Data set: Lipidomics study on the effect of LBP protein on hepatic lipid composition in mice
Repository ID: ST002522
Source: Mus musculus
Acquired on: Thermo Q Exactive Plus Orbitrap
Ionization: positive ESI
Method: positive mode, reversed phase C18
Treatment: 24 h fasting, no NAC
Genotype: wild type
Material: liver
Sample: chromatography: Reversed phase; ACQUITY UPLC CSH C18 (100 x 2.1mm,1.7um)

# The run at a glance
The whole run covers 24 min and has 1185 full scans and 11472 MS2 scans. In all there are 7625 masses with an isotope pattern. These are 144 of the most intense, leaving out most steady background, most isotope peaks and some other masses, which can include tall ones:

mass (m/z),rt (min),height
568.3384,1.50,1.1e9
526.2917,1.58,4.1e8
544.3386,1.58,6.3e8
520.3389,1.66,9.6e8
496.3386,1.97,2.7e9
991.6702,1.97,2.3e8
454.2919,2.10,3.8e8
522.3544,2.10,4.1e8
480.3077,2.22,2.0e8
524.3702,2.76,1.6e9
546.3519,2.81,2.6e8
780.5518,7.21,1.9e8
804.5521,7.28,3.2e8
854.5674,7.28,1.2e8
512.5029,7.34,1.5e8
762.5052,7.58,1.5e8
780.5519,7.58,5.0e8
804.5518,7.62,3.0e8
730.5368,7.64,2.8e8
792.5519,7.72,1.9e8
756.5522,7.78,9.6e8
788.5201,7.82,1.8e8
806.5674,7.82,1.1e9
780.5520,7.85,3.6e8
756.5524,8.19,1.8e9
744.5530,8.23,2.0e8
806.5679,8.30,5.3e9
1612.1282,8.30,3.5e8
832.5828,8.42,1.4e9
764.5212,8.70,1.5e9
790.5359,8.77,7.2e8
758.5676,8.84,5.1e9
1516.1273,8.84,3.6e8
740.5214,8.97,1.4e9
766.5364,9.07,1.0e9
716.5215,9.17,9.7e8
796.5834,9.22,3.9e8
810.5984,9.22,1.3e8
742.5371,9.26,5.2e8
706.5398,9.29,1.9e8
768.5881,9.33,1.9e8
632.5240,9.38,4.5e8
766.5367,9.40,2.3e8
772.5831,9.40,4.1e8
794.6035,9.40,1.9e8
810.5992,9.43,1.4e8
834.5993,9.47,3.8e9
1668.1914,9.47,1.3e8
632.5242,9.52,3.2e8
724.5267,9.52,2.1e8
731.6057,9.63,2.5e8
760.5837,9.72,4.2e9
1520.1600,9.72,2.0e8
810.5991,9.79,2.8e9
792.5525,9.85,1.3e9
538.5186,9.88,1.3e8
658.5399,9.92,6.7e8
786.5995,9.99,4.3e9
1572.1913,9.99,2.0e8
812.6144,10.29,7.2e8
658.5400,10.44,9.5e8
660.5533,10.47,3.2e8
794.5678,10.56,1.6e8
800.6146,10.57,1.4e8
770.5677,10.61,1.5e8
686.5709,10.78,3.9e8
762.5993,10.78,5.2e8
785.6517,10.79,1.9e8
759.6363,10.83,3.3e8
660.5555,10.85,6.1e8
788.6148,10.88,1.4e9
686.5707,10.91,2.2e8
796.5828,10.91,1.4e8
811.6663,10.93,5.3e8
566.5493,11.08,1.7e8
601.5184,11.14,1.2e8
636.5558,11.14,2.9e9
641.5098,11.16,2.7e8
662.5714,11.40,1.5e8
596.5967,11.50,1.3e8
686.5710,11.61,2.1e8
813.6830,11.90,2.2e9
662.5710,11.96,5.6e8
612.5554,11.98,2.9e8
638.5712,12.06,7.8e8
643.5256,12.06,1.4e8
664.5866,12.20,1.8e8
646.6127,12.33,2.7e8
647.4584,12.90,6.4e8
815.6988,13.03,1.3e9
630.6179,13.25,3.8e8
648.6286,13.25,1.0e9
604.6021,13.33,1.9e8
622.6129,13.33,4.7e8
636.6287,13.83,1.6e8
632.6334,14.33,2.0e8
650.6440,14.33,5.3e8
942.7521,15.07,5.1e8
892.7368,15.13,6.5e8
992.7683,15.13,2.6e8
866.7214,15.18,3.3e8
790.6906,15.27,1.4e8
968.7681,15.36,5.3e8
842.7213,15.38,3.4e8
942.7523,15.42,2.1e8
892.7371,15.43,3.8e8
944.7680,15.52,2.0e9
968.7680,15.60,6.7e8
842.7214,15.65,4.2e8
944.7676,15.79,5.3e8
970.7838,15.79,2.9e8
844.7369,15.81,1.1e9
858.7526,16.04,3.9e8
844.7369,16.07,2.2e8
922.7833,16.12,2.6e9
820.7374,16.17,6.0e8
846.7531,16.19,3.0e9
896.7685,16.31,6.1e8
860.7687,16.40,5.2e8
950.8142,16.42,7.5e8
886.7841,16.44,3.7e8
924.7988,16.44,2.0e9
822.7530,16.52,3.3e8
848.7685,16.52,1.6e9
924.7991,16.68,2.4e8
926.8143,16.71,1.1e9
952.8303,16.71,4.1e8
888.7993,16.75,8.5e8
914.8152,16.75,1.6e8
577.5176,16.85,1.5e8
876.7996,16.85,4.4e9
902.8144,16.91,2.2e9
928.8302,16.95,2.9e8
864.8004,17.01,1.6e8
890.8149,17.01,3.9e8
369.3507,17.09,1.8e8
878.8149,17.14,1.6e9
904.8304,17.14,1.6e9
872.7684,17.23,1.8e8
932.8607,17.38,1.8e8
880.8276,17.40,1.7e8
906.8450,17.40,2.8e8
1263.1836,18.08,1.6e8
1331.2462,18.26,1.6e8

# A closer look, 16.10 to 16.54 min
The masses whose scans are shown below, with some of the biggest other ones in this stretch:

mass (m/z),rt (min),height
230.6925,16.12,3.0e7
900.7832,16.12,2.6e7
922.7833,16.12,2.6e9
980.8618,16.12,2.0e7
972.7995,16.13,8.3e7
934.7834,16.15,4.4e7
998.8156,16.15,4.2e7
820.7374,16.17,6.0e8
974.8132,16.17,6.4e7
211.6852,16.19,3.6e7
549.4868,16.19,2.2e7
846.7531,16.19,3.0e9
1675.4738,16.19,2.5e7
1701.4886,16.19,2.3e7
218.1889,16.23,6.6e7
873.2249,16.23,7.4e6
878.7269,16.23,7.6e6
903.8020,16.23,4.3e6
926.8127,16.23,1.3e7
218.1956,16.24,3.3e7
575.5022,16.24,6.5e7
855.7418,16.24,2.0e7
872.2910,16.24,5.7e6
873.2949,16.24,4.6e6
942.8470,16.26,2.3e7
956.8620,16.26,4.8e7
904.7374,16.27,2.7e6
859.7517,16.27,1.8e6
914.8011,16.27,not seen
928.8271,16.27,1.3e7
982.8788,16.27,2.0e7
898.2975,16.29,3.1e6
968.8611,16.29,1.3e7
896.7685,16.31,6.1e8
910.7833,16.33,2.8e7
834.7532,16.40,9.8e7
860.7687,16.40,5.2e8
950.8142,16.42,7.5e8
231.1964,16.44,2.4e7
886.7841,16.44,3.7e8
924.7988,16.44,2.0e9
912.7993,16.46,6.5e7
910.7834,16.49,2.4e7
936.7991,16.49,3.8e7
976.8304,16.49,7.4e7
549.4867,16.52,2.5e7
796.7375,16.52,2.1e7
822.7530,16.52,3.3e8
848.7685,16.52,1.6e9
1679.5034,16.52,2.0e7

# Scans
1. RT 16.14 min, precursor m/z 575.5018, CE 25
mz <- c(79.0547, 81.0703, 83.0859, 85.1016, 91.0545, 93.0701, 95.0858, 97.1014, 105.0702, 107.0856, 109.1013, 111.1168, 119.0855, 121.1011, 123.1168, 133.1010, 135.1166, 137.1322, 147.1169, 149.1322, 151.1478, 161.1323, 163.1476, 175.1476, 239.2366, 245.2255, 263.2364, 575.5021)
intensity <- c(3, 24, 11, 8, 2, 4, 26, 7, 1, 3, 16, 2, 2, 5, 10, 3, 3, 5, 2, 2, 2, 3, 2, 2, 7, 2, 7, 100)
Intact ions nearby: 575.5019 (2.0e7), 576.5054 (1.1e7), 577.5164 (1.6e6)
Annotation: Tentative composition C37H67O4+. The call may need more than this one scan. Confidence 0.65.
Annotated peaks: 575.5021 = precursor | 263.2364 = C18H31O+ | 239.2366 = C16H31O+ | 175.1476 = C13H19+ | 163.1476 = C12H19+ | 161.1323 = C12H17+ | 151.1478 = C11H19+ | 149.1322 = C11H17+ | 147.1169 = C11H15+ | 137.1322 = C10H17+ | 135.1166 = C10H15+ | 133.1010 = C10H13+ | 123.1168 = C9H15+ | 121.1011 = C9H13+ | 119.0855 = C9H11+ | 111.1168 = C8H15+ | 109.1013 = C8H13+ | 107.0856 = C8H11+ | 105.0702 = C8H9+ | 97.1014 = C7H13+ | 95.0858 = C7H11+ | 93.0701 = C7H9+ | 91.0545 = C7H7+ | 85.1016 = C6H13+ | 83.0859 = C6H11+ | 81.0703 = C6H9+ | 79.0547 = C6H7+

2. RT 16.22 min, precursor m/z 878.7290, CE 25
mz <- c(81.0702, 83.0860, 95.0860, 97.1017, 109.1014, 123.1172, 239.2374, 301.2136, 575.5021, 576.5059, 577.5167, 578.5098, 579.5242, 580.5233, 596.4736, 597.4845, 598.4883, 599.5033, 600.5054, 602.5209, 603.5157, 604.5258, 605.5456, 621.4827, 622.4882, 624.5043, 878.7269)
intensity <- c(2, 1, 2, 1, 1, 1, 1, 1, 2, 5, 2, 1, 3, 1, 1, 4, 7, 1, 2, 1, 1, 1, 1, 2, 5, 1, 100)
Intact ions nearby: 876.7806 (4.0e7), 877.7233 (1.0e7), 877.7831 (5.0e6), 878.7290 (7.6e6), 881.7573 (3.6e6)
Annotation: Composition C55H98NaO6+; not identified further. What was isolated is the M+1 isotope of that ion.

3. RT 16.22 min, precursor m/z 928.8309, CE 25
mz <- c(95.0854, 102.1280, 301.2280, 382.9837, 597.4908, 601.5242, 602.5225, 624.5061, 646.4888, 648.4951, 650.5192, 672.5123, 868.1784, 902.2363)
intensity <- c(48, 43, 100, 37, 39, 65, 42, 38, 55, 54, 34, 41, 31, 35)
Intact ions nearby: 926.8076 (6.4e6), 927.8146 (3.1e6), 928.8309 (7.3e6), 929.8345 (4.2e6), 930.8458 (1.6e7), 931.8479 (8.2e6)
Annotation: Composition C59H110NO6+; not identified further.

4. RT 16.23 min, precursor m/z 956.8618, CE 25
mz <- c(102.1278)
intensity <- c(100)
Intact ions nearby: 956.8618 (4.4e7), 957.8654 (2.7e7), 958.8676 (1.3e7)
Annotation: Tentative composition C61H114NO6+. This scan alone may not settle the call. Confidence 0.87.

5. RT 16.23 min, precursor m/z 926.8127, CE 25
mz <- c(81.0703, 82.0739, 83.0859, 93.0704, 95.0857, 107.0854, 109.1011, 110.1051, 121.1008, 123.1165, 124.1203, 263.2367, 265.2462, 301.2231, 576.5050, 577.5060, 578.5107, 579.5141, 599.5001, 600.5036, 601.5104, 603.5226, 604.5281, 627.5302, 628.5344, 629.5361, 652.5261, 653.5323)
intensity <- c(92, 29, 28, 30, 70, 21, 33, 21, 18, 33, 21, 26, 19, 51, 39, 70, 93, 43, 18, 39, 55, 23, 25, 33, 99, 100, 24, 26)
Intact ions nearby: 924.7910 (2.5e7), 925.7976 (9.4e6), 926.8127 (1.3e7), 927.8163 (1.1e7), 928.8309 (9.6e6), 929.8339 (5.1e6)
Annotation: Tentative composition C59H108NO6+.

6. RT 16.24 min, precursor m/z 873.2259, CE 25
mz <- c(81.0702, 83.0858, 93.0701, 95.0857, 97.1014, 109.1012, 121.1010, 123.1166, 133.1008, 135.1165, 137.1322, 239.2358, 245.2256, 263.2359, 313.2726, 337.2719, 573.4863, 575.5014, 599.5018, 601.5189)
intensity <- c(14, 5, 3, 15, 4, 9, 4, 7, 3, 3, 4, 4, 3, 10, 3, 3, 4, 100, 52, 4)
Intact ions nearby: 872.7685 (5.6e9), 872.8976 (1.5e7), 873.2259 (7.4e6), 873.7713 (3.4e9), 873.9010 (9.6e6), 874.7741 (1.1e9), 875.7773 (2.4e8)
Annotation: Small ions: 123.1166 C9H15+, 109.1012 C8H13+, 95.0857 C7H11+, 81.0702 C6H9+. No confident formula. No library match. The spectrum may be mixed.

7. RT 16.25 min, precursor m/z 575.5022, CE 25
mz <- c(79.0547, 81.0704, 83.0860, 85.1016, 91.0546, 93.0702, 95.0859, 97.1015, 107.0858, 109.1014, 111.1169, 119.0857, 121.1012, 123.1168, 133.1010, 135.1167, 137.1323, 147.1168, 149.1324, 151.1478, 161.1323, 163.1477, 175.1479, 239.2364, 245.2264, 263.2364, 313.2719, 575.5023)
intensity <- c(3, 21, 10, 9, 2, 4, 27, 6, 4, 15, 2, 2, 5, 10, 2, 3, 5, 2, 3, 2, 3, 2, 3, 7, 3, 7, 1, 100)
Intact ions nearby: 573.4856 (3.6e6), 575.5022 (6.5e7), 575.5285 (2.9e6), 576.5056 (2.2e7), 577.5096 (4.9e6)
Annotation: Tentative composition C37H67O4+. The call may need more than this one scan. Confidence 0.68.
Annotated peaks: 575.5023 = precursor | 263.2364 = C18H31O+ | 245.2264 = C18H29+ | 239.2364 = C16H31O+ | 175.1479 = C13H19+ | 163.1477 = C12H19+ | 161.1323 = C12H17+ | 151.1478 = C11H19+ | 149.1324 = C11H17+ | 147.1168 = C11H15+ | 137.1323 = C10H17+ | 135.1167 = C10H15+ | 133.1010 = C10H13+ | 123.1168 = C9H15+ | 121.1012 = C9H13+ | 119.0857 = C9H11+ | 111.1169 = C8H15+ | 109.1014 = C8H13+ | 107.0858 = C8H11+ | 97.1015 = C7H13+ | 95.0859 = C7H11+ | 93.0702 = C7H9+ | 91.0546 = C7H7+ | 85.1016 = C6H13+ | 83.0860 = C6H11+ | 81.0704 = C6H9+ | 79.0547 = C6H7+

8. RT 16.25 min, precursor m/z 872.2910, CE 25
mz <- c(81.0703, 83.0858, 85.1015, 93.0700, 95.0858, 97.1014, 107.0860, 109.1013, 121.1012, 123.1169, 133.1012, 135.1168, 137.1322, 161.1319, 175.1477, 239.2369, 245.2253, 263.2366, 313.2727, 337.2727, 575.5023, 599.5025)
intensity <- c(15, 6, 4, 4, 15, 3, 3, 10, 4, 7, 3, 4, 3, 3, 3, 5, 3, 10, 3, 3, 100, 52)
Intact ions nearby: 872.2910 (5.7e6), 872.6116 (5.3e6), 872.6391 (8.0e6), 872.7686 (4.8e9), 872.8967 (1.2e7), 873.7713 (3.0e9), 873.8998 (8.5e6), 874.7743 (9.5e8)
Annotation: Small ions: 123.1169 C9H15+, 109.1013 C8H13+, 95.0858 C7H11+, 83.0858 C6H11+, 81.0703 C6H9+. No confident formula. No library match. The spectrum may be mixed.

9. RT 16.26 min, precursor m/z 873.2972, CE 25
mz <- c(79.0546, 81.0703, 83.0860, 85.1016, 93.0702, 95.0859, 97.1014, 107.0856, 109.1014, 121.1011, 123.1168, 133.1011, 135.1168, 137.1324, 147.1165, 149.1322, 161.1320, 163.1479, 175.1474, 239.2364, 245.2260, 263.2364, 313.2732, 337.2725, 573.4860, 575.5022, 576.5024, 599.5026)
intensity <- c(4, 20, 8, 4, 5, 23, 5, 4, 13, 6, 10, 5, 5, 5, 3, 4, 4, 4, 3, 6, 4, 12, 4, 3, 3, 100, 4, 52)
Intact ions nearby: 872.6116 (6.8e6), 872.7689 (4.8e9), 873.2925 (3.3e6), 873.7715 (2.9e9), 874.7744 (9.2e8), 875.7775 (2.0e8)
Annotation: Small ions: 123.1168 C9H15+, 121.1011 C9H13+, 109.1014 C8H13+, 95.0859 C7H11+, 83.0860 C6H11+, 81.0703 C6H9+. No confident formula. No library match. The spectrum may be mixed.

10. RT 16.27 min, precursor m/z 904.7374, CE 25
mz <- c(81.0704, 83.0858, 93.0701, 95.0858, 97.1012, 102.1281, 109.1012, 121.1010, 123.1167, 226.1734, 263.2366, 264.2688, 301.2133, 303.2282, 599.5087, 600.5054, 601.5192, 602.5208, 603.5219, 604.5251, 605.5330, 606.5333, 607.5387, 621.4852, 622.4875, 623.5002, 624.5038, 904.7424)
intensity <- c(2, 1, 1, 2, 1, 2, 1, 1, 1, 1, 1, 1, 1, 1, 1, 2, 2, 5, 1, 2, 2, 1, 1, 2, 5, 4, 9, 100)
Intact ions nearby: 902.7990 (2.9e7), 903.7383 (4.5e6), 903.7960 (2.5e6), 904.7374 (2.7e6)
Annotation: Composition C56H99NNaO6+; not identified further. This ion alone may not settle the call.

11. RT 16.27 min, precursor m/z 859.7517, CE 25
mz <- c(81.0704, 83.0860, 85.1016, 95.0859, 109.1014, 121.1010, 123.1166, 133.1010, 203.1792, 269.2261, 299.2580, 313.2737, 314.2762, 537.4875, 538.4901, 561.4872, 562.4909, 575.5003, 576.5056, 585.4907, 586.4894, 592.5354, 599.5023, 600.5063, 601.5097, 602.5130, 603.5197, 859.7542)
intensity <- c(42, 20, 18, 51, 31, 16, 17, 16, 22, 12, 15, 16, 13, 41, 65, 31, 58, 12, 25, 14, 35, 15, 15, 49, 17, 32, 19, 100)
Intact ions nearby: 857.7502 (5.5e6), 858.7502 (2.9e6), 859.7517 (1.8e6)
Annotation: Tentative composition C54H100NO6+. Confidence 0.83. Class: Glycerolipids. What was isolated is the M+1 isotope of that ion.

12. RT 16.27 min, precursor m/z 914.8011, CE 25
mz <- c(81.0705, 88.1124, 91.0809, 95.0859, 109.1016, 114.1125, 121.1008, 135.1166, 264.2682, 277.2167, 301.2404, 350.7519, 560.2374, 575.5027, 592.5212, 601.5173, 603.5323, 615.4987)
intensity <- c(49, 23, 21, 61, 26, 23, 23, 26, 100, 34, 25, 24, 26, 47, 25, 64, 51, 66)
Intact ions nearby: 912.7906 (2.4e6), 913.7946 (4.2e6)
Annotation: Small ions: 135.1166 C10H15+, 121.1008 C9H13+, 109.1016 C8H13+, 95.0859 C7H11+, 88.1124 C5H14N+, 81.0705 C6H9+. No confident formula. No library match.

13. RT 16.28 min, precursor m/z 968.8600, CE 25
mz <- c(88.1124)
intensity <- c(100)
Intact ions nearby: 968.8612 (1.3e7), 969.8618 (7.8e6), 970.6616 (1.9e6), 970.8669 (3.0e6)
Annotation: Tentative composition C62H114NO6+. Confidence 0.83. Class: Glycerolipids.

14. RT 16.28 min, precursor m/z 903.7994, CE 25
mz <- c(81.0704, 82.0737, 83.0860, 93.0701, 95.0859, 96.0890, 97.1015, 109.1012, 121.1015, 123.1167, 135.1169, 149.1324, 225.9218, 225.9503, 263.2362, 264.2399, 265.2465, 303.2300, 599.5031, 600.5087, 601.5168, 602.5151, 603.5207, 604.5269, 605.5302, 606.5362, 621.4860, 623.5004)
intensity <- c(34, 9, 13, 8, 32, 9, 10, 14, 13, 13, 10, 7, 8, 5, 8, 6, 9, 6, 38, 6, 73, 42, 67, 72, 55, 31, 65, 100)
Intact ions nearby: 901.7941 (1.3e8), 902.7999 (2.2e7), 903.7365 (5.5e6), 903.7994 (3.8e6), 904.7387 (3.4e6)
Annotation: Small ions: 149.1324 C11H17+, 135.1169 C10H15+, 123.1167 C9H15+, 121.1015 C9H13+, 109.1012 C8H13+, 97.1015 C7H13+, 95.0859 C7H11+, 93.0701 C7H9+, 83.0860 C6H11+, 81.0704 C6H9+. No confident formula. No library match. The spectrum may be mixed.

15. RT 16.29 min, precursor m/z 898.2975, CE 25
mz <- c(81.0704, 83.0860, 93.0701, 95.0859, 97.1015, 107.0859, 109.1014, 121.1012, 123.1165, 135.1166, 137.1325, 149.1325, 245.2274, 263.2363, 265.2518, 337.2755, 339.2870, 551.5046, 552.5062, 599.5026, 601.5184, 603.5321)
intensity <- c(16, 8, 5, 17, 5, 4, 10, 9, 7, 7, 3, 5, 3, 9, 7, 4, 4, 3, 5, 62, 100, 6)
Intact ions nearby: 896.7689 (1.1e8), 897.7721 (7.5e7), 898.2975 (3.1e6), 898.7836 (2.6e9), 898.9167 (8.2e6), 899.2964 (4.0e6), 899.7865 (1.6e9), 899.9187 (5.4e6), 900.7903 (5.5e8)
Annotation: Small ions: 135.1166 C10H15+, 123.1165 C9H15+, 121.1012 C9H13+, 109.1014 C8H13+, 97.1015 C7H13+, 95.0859 C7H11+, 83.0860 C6H11+, 81.0704 C6H9+. No confident formula. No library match. The spectrum may be mixed.

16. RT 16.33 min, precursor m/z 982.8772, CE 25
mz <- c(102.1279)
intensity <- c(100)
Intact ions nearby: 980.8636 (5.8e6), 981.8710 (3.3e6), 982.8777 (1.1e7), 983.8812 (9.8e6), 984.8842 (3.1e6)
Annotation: Tentative composition C63H116NO6+. This scan alone may not settle the call. Confidence 0.80.

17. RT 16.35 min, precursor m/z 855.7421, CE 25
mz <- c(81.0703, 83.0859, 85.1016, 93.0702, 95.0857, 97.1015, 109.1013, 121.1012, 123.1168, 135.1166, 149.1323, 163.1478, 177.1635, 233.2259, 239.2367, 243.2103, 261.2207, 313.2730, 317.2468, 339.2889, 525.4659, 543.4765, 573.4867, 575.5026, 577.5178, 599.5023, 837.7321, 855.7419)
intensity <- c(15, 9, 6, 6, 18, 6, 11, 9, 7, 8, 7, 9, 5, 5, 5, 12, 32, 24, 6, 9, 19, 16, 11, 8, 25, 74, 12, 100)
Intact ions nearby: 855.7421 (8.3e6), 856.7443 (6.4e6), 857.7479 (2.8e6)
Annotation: Likely formula C55H98O6 ([M+H]+, ion C55H99O6+). Confidence 0.96. Class: Glycerolipids.
Annotated peaks: 855.7419 = precursor | 837.7321 = C55H97O5+ (loss of H2O) | 599.5023 = C39H67O4+ | 577.5178 = C37H69O4+ | 575.5026 = C37H67O4+ | 573.4867 = C37H65O4+ | 543.4765 = C36H63O3+ | 525.4659 = C36H61O2+ | 339.2889 = C21H39O3+ | 317.2468 = C21H33O2+ | 313.2730 = C19H37O3+ | 261.2207 = C18H29O+ | 243.2103 = C18H27+ | 239.2367 = C16H31O+ | 233.2259 = C17H29+ | 177.1635 = C13H21+ | 163.1478 = C12H19+ | 149.1323 = C11H17+ | 135.1166 = C10H15+ | 123.1168 = C9H15+ | 121.1012 = C9H13+ | 109.1013 = C8H13+ | 97.1015 = C7H13+ | 95.0857 = C7H11+ | 93.0702 = C7H9+ | 85.1016 = C6H13+ | 83.0859 = C6H11+ | 81.0703 = C6H9+

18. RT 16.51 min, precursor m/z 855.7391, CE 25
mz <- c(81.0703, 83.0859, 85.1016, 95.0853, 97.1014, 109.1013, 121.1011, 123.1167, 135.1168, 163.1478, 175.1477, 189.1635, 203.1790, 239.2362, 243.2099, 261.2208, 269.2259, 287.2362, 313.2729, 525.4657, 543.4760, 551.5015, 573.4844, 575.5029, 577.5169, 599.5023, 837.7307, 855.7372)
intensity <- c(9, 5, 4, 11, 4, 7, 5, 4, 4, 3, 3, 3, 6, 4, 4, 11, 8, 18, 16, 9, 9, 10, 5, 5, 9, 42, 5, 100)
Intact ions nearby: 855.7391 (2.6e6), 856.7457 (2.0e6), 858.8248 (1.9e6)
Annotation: Neutral losses: H2O to 837.7307. Small ions: 163.1478 C12H19+, 135.1168 C10H15+, 123.1167 C9H15+, 121.1011 C9H13+, 109.1013 C8H13+, 97.1014 C7H13+, 95.0853 C7H11+, 85.1016 C6H13+, 83.0859 C6H11+, 81.0703 C6H9+. No confident formula. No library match.

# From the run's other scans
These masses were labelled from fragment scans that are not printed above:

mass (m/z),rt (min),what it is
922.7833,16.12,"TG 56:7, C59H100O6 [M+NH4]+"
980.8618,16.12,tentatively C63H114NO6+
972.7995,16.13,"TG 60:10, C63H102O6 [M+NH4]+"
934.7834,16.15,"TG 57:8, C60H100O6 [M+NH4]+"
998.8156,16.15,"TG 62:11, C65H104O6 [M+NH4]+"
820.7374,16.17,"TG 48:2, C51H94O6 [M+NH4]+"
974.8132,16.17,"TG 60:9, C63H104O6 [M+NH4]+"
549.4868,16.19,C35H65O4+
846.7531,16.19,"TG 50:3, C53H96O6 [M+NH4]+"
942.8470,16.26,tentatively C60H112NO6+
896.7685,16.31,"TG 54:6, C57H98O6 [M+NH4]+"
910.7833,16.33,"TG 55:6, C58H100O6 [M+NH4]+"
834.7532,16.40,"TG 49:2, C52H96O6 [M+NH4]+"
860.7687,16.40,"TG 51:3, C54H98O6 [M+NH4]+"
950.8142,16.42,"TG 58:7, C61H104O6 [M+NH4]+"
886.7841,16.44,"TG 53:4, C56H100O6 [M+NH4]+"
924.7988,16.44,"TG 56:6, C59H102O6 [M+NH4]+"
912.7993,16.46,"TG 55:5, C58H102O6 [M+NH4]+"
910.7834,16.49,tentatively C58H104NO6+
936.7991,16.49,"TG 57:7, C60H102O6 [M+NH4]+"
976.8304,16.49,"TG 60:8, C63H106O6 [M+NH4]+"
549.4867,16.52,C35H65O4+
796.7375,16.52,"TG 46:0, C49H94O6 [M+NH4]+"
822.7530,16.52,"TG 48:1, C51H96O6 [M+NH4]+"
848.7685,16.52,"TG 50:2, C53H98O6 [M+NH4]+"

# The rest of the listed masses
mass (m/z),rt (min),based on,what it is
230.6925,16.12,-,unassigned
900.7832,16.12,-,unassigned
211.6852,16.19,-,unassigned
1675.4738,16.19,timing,probably [2M+NH4]+ of the molecule that gives 846.7531 (TG 50:3)
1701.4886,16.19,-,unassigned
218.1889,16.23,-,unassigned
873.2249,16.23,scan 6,unassigned
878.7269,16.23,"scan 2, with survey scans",probably an isotope peak of 877.7228
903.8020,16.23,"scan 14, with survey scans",probably an isotope peak of 898.7832
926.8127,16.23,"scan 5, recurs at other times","tentatively C59H108NO6+ (perhaps background, or a peak's tail)"
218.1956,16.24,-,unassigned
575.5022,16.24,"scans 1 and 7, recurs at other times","tentatively C37H67O4+ (perhaps background, or a peak's tail)"
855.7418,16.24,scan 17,probably C55H98O6 [M+H]+
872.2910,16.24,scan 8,unassigned
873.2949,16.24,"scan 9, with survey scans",probably an isotope peak of 872.2910
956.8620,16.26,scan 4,tentatively C61H114NO6+
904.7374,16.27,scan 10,probably C56H99NNaO6+
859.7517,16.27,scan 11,perhaps an isotope peak of C54H100NO6+
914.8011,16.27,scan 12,unassigned
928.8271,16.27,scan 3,probably C59H110NO6+
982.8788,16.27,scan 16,tentatively C63H116NO6+
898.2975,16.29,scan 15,unassigned
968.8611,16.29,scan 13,tentatively C62H114NO6+
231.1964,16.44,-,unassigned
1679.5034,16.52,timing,probably [2M+NH4]+ of the molecule that gives 848.7685 (TG 50:2)

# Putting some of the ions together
- At 16.19 min, 2 masses probably come from one molecule, TG 50:3 (C53H96O6): 846.7531 [M+NH4]+ and 1675.4738 [2M+NH4]+.
- At 16.52 min, 2 masses probably come from one molecule, TG 50:2 (C53H98O6): 848.7685 [M+NH4]+ and 1679.5034 [2M+NH4]+.